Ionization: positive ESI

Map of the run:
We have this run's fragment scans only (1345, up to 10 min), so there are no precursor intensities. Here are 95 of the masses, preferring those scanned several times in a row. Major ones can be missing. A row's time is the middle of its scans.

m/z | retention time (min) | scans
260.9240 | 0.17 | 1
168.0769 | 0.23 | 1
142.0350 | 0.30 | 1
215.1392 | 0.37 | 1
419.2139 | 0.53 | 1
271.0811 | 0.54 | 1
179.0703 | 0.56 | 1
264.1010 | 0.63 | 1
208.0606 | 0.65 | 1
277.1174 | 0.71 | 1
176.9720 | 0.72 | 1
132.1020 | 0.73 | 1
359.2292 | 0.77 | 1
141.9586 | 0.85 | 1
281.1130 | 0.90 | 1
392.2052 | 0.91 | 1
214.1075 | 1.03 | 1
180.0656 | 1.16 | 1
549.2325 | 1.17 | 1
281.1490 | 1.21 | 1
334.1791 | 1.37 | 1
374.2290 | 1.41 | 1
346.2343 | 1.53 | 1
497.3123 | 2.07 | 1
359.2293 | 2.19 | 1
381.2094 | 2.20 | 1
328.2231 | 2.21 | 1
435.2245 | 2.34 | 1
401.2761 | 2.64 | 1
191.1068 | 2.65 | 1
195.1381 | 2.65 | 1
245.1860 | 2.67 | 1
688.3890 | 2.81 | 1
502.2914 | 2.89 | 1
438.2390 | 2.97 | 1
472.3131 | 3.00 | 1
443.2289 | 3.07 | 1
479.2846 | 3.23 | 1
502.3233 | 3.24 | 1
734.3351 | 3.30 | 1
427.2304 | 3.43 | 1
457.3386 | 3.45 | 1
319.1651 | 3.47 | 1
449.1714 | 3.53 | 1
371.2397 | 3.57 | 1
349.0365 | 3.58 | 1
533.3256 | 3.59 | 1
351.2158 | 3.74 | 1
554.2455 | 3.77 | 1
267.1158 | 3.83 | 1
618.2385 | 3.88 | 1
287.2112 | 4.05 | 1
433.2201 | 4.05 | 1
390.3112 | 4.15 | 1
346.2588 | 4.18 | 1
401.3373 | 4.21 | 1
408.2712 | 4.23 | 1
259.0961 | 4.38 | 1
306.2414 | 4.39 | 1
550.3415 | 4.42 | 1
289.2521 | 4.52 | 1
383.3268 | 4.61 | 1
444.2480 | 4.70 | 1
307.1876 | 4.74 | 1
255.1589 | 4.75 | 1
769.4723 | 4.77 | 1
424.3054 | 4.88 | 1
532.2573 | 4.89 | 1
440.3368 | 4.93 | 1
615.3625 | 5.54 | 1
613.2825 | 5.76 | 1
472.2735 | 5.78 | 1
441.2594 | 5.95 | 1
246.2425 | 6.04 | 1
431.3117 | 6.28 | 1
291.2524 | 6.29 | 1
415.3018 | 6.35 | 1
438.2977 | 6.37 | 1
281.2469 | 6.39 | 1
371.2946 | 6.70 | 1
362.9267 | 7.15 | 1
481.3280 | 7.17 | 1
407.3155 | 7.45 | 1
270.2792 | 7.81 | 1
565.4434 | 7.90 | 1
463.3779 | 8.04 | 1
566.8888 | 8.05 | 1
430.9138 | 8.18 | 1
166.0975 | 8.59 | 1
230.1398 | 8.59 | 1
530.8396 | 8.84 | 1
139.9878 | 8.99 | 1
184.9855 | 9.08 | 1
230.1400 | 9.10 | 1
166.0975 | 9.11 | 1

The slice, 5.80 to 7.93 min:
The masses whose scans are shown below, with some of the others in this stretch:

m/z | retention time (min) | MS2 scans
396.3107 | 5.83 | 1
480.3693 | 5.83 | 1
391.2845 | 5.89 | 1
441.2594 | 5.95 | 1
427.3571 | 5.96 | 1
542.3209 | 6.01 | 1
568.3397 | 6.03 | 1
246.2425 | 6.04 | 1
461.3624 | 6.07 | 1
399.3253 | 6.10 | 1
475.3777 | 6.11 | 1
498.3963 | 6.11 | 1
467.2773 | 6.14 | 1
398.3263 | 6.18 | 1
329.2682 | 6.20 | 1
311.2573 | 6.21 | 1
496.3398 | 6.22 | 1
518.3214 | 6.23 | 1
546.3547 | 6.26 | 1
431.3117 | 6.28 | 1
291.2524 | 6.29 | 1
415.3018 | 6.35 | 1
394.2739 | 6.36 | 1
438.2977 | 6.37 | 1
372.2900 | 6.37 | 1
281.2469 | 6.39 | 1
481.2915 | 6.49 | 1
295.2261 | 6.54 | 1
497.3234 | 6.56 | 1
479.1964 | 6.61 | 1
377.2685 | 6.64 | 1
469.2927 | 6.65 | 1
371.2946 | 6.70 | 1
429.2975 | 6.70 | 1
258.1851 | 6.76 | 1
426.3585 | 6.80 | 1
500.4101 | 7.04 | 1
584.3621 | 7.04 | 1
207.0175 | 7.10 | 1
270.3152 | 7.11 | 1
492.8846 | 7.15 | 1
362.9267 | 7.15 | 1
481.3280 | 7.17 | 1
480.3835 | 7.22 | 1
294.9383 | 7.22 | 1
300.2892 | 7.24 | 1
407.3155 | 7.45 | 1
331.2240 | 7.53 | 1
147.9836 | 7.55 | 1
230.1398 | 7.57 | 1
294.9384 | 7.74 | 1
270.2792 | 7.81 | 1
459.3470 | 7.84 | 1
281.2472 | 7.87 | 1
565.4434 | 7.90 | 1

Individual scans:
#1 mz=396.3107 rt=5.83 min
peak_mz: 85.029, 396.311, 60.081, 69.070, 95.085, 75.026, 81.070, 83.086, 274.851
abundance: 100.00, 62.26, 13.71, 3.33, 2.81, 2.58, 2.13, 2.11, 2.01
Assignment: Composition C23H42NO4+; not identified further. Estimated probability 1.00.
Peak assignments: m/z 60.081 C3H10N+; m/z 85.029 C4H5O2+; m/z 396.311 precursor

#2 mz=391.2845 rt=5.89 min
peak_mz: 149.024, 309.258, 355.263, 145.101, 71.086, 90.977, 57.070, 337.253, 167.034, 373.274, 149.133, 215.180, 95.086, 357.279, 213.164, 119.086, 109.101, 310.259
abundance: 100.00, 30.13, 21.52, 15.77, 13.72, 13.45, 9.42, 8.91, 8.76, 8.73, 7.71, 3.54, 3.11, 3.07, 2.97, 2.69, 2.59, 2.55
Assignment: C24H38O4, [M+H]+: 12-Ketolithocholic acid or an isomer (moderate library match). CC(CCC(=O)O)C1CCC2C3CCC4CC(O)CCC4(C)C3CC(=O)C12C.
Peak assignments: m/z 95.086 C7H11+; m/z 109.101 C8H13+; m/z 119.086 C9H11+; m/z 145.101 C11H13+; m/z 149.024 C8H5O3+; m/z 149.133 C11H17+; m/z 167.034 C8H7O4+; m/z 213.164 C16H21+ (C8H18O4 lost); m/z 215.180 C16H23+ (C8H16O4 lost); m/z 309.258 C23H33+; m/z 337.253 C24H33O+ (3 H2O lost); m/z 355.263 C24H35O2+ (2 H2O lost); m/z 373.274 C24H37O3+ (H2O lost)

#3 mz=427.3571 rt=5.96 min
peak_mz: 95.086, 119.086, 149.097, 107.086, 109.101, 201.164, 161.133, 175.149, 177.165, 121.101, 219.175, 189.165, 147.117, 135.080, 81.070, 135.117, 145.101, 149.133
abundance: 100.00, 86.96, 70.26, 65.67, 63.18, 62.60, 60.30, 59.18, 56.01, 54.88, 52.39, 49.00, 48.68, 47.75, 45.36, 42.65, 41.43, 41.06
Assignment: Composition C29H47O2+; not identified further. Estimated probability 0.99.
Peak assignments: m/z 81.070 C6H9+; m/z 95.086 C7H11+; m/z 107.086 C8H11+; m/z 109.101 C8H13+; m/z 119.086 C9H11+; m/z 121.101 C9H13+; m/z 135.080 C9H11O+; m/z 135.117 C10H15+; m/z 145.101 C11H13+; m/z 147.117 C11H15+; m/z 149.097 C10H13O+; m/z 149.133 C11H17+; m/z 161.133 C12H17+; m/z 175.149 C13H19+; m/z 177.165 C13H21+; m/z 189.165 C14H21+; m/z 201.164 C15H21+; m/z 219.175 C15H23O+

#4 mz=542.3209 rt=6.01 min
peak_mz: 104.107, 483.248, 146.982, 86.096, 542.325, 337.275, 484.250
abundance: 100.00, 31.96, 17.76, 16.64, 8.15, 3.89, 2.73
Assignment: C26H50NNaO7P+; most likely C26H50NO7P as [M+Na]+. No structure assigned. Estimated probability 0.99.
Peak assignments: m/z 86.096 C5H12N+; m/z 104.107 C5H14NO+; m/z 146.982 C2H5NaO4P+; m/z 483.248 C23H41NaO7P+ (C3H9N lost); m/z 542.325 precursor

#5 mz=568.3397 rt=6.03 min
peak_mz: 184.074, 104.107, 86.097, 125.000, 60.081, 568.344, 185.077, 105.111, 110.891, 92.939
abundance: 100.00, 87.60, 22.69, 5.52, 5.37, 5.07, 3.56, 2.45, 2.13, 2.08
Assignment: LPC 22:6, C30H50NO7P, [M+H]+; lysophosphatidylcholine by its class-specific fragments.
Peak assignments: m/z 60.081 C3H10N+; m/z 86.097 C5H12N+; m/z 104.107 C5H14NO+; m/z 125.000 C2H6O4P+; m/z 184.074 C5H15NO4P+; m/z 568.344 precursor

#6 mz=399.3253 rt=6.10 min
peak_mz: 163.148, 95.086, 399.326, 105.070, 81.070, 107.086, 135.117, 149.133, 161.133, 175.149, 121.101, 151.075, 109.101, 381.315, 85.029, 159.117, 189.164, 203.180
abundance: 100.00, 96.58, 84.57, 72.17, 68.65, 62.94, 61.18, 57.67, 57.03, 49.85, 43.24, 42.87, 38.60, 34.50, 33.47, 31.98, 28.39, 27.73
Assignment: Composition C27H43O2+; not identified further. Estimated probability 1.00.
Peak assignments: m/z 81.070 C6H9+; m/z 85.029 C4H5O2+; m/z 95.086 C7H11+; m/z 105.070 C8H9+; m/z 107.086 C8H11+; m/z 109.101 C8H13+; m/z 121.101 C9H13+; m/z 135.117 C10H15+; m/z 149.133 C11H17+; m/z 151.075 C9H11O2+; m/z 159.117 C12H15+; m/z 161.133 C12H17+; m/z 163.148 C12H19+; m/z 175.149 C13H19+; m/z 189.164 C14H21+; m/z 203.180 C15H23+ (C12H20O2 lost); m/z 381.315 C27H41O+ (H2O lost); m/z 399.326 precursor

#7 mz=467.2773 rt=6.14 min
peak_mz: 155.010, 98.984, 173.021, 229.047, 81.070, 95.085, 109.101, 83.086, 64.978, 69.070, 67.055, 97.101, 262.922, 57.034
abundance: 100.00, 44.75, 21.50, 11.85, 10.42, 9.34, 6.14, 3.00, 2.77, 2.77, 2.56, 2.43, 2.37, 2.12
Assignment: Composition C22H44O8P+; not identified further. Estimated probability 0.99.
Peak assignments: m/z 81.070 C6H9+; m/z 95.085 C7H11+; m/z 98.984 H4O4P+; m/z 109.101 C8H13+; m/z 155.010 C3H8O5P+; m/z 173.021 C3H10O6P+; m/z 229.047 C6H14O7P+

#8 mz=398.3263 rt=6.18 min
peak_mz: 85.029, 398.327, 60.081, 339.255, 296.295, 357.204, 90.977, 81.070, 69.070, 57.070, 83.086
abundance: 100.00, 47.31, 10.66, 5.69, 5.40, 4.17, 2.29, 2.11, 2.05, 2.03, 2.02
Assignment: Level 3: CAR 16:1 | C23H43NO4 | [M+H]+. The chain is known only by its carbons and double bonds.
Peak assignments: m/z 60.081 C3H10N+; m/z 85.029 C4H5O2+; m/z 296.295 C19H38NO+ (C4H6O3 lost); m/z 339.255 C20H35O4+ (C3H9N lost); m/z 398.327 precursor

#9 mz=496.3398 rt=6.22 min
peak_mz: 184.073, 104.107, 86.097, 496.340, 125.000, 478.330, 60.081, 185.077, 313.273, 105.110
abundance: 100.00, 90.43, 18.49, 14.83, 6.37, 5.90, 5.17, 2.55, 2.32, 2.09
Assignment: Fragments are those of a lysophosphatidylcholine. Mass fits LPC 16:0, C24H50NO7P, as [M+H]+. The spectrum gives chain length, not branching or attachment site.
Peak assignments: m/z 60.081 C3H10N+; m/z 86.097 C5H12N+; m/z 104.107 C5H14NO+; m/z 125.000 C2H6O4P+; m/z 184.073 C5H15NO4P+; m/z 478.330 C24H49NO6P+ (H2O lost); m/z 496.340 precursor

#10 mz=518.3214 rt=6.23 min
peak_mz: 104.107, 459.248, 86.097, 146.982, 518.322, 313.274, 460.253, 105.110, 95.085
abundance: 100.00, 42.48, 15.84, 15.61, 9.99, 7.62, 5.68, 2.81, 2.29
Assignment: Elutes with scan 9, and the two masses fit one molecule, C24H50NO7P, as [M+H]+ there and [M+Na]+ here. C24H50NO7P, seen as [M+Na]+: LPC 16:0. The spectrum gives chain length, not branching or attachment site.
Peak assignments: m/z 86.097 C5H12N+; m/z 95.085 C7H11+; m/z 104.107 C5H14NO+; m/z 146.982 C2H5NaO4P+; m/z 313.274 C19H37O3+; m/z 459.248 C21H41NaO7P+ (C3H9N lost); m/z 518.322 precursor

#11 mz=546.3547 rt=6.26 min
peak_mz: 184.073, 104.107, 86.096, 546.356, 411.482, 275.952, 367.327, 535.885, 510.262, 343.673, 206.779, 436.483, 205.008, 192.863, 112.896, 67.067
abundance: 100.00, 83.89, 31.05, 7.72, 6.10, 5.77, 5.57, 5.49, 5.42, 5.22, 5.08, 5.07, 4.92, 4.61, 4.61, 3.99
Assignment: Fragments are those of a lysophosphatidylcholine. Mass fits LPC 20:3, C28H52NO7P, as [M+H]+.
Peak assignments: m/z 86.096 C5H12N+; m/z 104.107 C5H14NO+; m/z 184.073 C5H15NO4P+; m/z 546.356 precursor

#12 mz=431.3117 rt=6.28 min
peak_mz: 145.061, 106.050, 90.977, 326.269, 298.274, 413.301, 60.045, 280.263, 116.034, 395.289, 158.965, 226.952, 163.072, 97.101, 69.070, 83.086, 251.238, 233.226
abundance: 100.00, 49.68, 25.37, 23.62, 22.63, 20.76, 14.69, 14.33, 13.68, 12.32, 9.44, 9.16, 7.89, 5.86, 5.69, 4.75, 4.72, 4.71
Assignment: C22H43N2O6+; most likely C22H42N2O6 as [M+H]+. No structure assigned. Estimated probability 1.00.
Peak assignments: m/z 60.045 C2H6NO+; m/z 69.070 C5H9+; m/z 83.086 C6H11+; m/z 97.101 C7H13+; m/z 106.050 C3H8NO3+; m/z 116.034 C4H6NO3+; m/z 145.061 C5H9N2O3+; m/z 163.072 C5H11N2O4+; m/z 233.226 C17H29+ (C5H14N2O6 lost); m/z 251.238 C17H31O+ (C5H12N2O5 lost); m/z 280.263 C18H34NO+ (C4H9NO5 lost); m/z 298.274 C18H36NO2+ (C4H7NO4 lost); m/z 326.269 C19H36NO3+ (C3H7NO3 lost); m/z 395.289 C22H39N2O4+ (2 H2O lost); m/z 413.301 C22H41N2O5+ (H2O lost)

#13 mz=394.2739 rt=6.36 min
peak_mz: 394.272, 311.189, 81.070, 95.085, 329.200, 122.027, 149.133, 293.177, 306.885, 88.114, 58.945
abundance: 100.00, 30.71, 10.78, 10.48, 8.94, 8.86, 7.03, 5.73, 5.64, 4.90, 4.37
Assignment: Ion formula probably C26H36NO2+. Estimated probability 0.71.
Peak assignments: m/z 81.070 C6H9+; m/z 95.085 C7H11+; m/z 149.133 C11H17+; m/z 293.177 C20H23NO+•; m/z 311.189 C20H25NO2+•; m/z 394.272 precursor
Candidates, with the chance of each: 0.10 CC(C)(C)CC1(N)CCC(Oc2ccc3c(c2)CCC(c2ccccc2)O3)CC1 as [M+H]+; 0.06 Dysolenticin J, CC1(C)C(O)CCC2(C)C3CCC4(C)C(C5=CC(=O)NC5=O)CCC4(C)C3=CCC12 as [M+H-H2O]+; 0.84 none of these

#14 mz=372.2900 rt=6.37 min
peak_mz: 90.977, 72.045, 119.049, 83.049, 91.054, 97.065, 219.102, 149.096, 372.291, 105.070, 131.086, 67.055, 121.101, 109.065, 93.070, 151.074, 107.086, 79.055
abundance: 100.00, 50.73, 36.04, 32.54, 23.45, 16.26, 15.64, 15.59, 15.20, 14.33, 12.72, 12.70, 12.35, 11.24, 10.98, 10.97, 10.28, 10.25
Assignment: C24H38NO2+; most likely C24H37NO2 as [M+H]+. No structure assigned. This scan alone may not settle the call. Estimated probability 0.73.
Peak assignments: m/z 67.055 C5H7+; m/z 72.045 C3H6NO+; m/z 79.055 C6H7+; m/z 83.049 C5H7O+; m/z 91.054 C7H7+; m/z 93.070 C7H9+; m/z 97.065 C6H9O+; m/z 105.070 C8H9+; m/z 107.086 C8H11+; m/z 109.065 C7H9O+; m/z 119.049 C8H7O+; m/z 121.101 C9H13+; m/z 131.086 C10H11+; m/z 149.096 C10H13O+; m/z 151.074 C9H11O2+; m/z 372.291 precursor

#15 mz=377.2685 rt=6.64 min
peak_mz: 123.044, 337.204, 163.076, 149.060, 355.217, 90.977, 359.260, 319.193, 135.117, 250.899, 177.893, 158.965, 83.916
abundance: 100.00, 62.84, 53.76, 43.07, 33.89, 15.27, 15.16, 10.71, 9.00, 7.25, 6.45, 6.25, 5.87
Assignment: [M+H]+ of C23H36O4; best candidate, uncertain: 9'-Carboxy-gamma-chromanol, Cc1c(O)cc2c(c1C)OC(C)(CCCC(C)CCCC(C)C(=O)O)CC2. This scan alone may not settle the call. Estimated probability 0.63.
Peak assignments: m/z 123.044 C7H7O2+; m/z 135.117 C10H15+; m/z 149.060 C9H9O2+; m/z 163.076 C10H11O2+; m/z 359.260 C23H35O3+ (H2O lost)
Candidates for C23H36O4 [M+H]+, with the chance of each: 0.63 9'-Carboxy-gamma-chromanol, Cc1c(O)cc2c(c1C)OC(C)(CCCC(C)CCCC(C)C(=O)O)CC2; 0.37 none of these

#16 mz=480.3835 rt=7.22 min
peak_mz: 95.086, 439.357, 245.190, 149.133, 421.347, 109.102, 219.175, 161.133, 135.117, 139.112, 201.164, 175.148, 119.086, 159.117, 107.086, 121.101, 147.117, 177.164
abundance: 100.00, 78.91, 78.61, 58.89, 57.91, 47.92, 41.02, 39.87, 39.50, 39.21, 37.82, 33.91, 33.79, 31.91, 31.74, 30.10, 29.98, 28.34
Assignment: Ion formula probably C32H50NO2+. Estimated probability 0.50.
Peak assignments: m/z 95.086 C7H11+; m/z 107.086 C8H11+; m/z 109.102 C8H13+; m/z 119.086 C9H11+; m/z 121.101 C9H13+; m/z 135.117 C10H15+; m/z 139.112 C9H15O+; m/z 147.117 C11H15+; m/z 149.133 C11H17+; m/z 159.117 C12H15+; m/z 161.133 C12H17+; m/z 175.148 C13H19+; m/z 177.164 C13H21+; m/z 201.164 C15H21+; m/z 219.175 C15H23O+; m/z 245.190 C17H25O+; m/z 421.347 C30H45O+ (C2H5NO lost); m/z 439.357 C30H47O2+ (C2H3N lost)

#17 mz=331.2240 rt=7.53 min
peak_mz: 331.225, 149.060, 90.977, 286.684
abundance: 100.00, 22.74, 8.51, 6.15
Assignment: Ion formula probably C19H32NaO3+. This ion alone may not settle the call. Estimated probability 0.71.
Peak assignments: m/z 149.060 C9H9O2+; m/z 331.225 precursor

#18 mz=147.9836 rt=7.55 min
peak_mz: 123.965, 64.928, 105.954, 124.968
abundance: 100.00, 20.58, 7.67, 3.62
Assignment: Reads as inorganic or metal-containing ion. Estimated probability 0.80.

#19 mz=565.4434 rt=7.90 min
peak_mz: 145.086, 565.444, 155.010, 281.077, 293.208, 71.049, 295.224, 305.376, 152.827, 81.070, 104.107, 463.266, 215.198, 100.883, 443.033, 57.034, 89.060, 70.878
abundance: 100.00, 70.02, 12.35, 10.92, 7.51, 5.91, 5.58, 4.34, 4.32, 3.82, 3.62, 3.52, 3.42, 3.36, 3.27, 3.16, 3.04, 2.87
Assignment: Ion formula probably C30H63NO6P+. What was isolated is the M+1 isotope of that ion. Estimated probability 0.62.

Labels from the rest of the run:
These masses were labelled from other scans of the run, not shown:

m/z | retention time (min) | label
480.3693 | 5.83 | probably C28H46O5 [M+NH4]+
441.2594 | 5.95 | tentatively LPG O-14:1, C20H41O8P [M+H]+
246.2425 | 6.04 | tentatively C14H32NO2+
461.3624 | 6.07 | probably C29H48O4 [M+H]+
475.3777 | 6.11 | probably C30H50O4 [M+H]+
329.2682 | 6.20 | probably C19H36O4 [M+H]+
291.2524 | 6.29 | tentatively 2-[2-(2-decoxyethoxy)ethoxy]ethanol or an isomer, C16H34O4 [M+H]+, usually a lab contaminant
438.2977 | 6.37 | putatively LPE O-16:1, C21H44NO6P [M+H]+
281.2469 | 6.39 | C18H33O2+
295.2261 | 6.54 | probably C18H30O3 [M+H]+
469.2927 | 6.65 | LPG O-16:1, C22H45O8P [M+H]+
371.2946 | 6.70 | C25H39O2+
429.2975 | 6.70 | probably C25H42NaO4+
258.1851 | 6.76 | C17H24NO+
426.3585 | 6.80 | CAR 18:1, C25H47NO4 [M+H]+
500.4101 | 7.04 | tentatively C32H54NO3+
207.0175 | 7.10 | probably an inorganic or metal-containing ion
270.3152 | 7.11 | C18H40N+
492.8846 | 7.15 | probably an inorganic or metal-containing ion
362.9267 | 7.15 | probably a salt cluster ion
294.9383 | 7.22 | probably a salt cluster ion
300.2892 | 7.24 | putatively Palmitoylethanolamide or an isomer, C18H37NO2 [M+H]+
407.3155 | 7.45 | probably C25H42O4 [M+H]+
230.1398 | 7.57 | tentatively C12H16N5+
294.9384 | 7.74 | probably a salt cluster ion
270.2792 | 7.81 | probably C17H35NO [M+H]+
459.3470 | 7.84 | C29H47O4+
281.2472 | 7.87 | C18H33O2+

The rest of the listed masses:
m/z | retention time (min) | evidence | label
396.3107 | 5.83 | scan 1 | C23H42NO4+
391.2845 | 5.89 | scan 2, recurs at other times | tentatively 12-Ketolithocholic acid or an isomer, C24H38O4 [M+H]+ (perhaps background, or a peak's tail)
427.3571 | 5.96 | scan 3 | C29H47O2+
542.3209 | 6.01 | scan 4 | probably C26H50NO7P [M+Na]+
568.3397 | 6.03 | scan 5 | LPC 22:6, C30H50NO7P [M+H]+
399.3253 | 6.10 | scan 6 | C27H43O2+
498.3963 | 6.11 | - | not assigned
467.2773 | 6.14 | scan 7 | C22H44O8P+
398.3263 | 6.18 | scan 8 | CAR 16:1, C23H43NO4 [M+H]+
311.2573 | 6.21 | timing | probably [M+H-H2O]+ of the molecule that gives 329.2682 (C19H36O4)
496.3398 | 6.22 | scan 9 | LPC 16:0, C24H50NO7P [M+H]+
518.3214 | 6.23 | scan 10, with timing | probably [M+Na]+ of the molecule that gives 496.3398 (LPC 16:0)
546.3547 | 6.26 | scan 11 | LPC 20:3, C28H52NO7P [M+H]+
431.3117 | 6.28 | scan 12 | probably C22H42N2O6 [M+H]+
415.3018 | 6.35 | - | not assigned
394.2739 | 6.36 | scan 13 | tentatively C26H36NO2+
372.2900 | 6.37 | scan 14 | probably C24H37NO2 [M+H]+
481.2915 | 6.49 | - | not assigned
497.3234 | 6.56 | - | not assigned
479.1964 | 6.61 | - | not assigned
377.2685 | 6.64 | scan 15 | tentatively 9'-Carboxy-gamma-chromanol, C23H36O4 [M+H]+
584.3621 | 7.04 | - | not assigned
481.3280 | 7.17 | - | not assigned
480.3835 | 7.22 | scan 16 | tentatively C32H50NO2+
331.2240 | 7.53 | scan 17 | tentatively C19H32NaO3+
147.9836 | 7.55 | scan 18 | probably an inorganic or metal-containing ion
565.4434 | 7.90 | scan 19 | perhaps an isotope peak of C30H63NO6P+

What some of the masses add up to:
- At 6.20 min, 2 masses probably come from one molecule, C19H36O4: 329.2682 [M+H]+ and 311.2573 [M+H-H2O]+.
- At 6.22 min, 2 masses probably come from one molecule, LPC 16:0 (C24H50NO7P): 496.3398 [M+H]+ and 518.3214 [M+Na]+.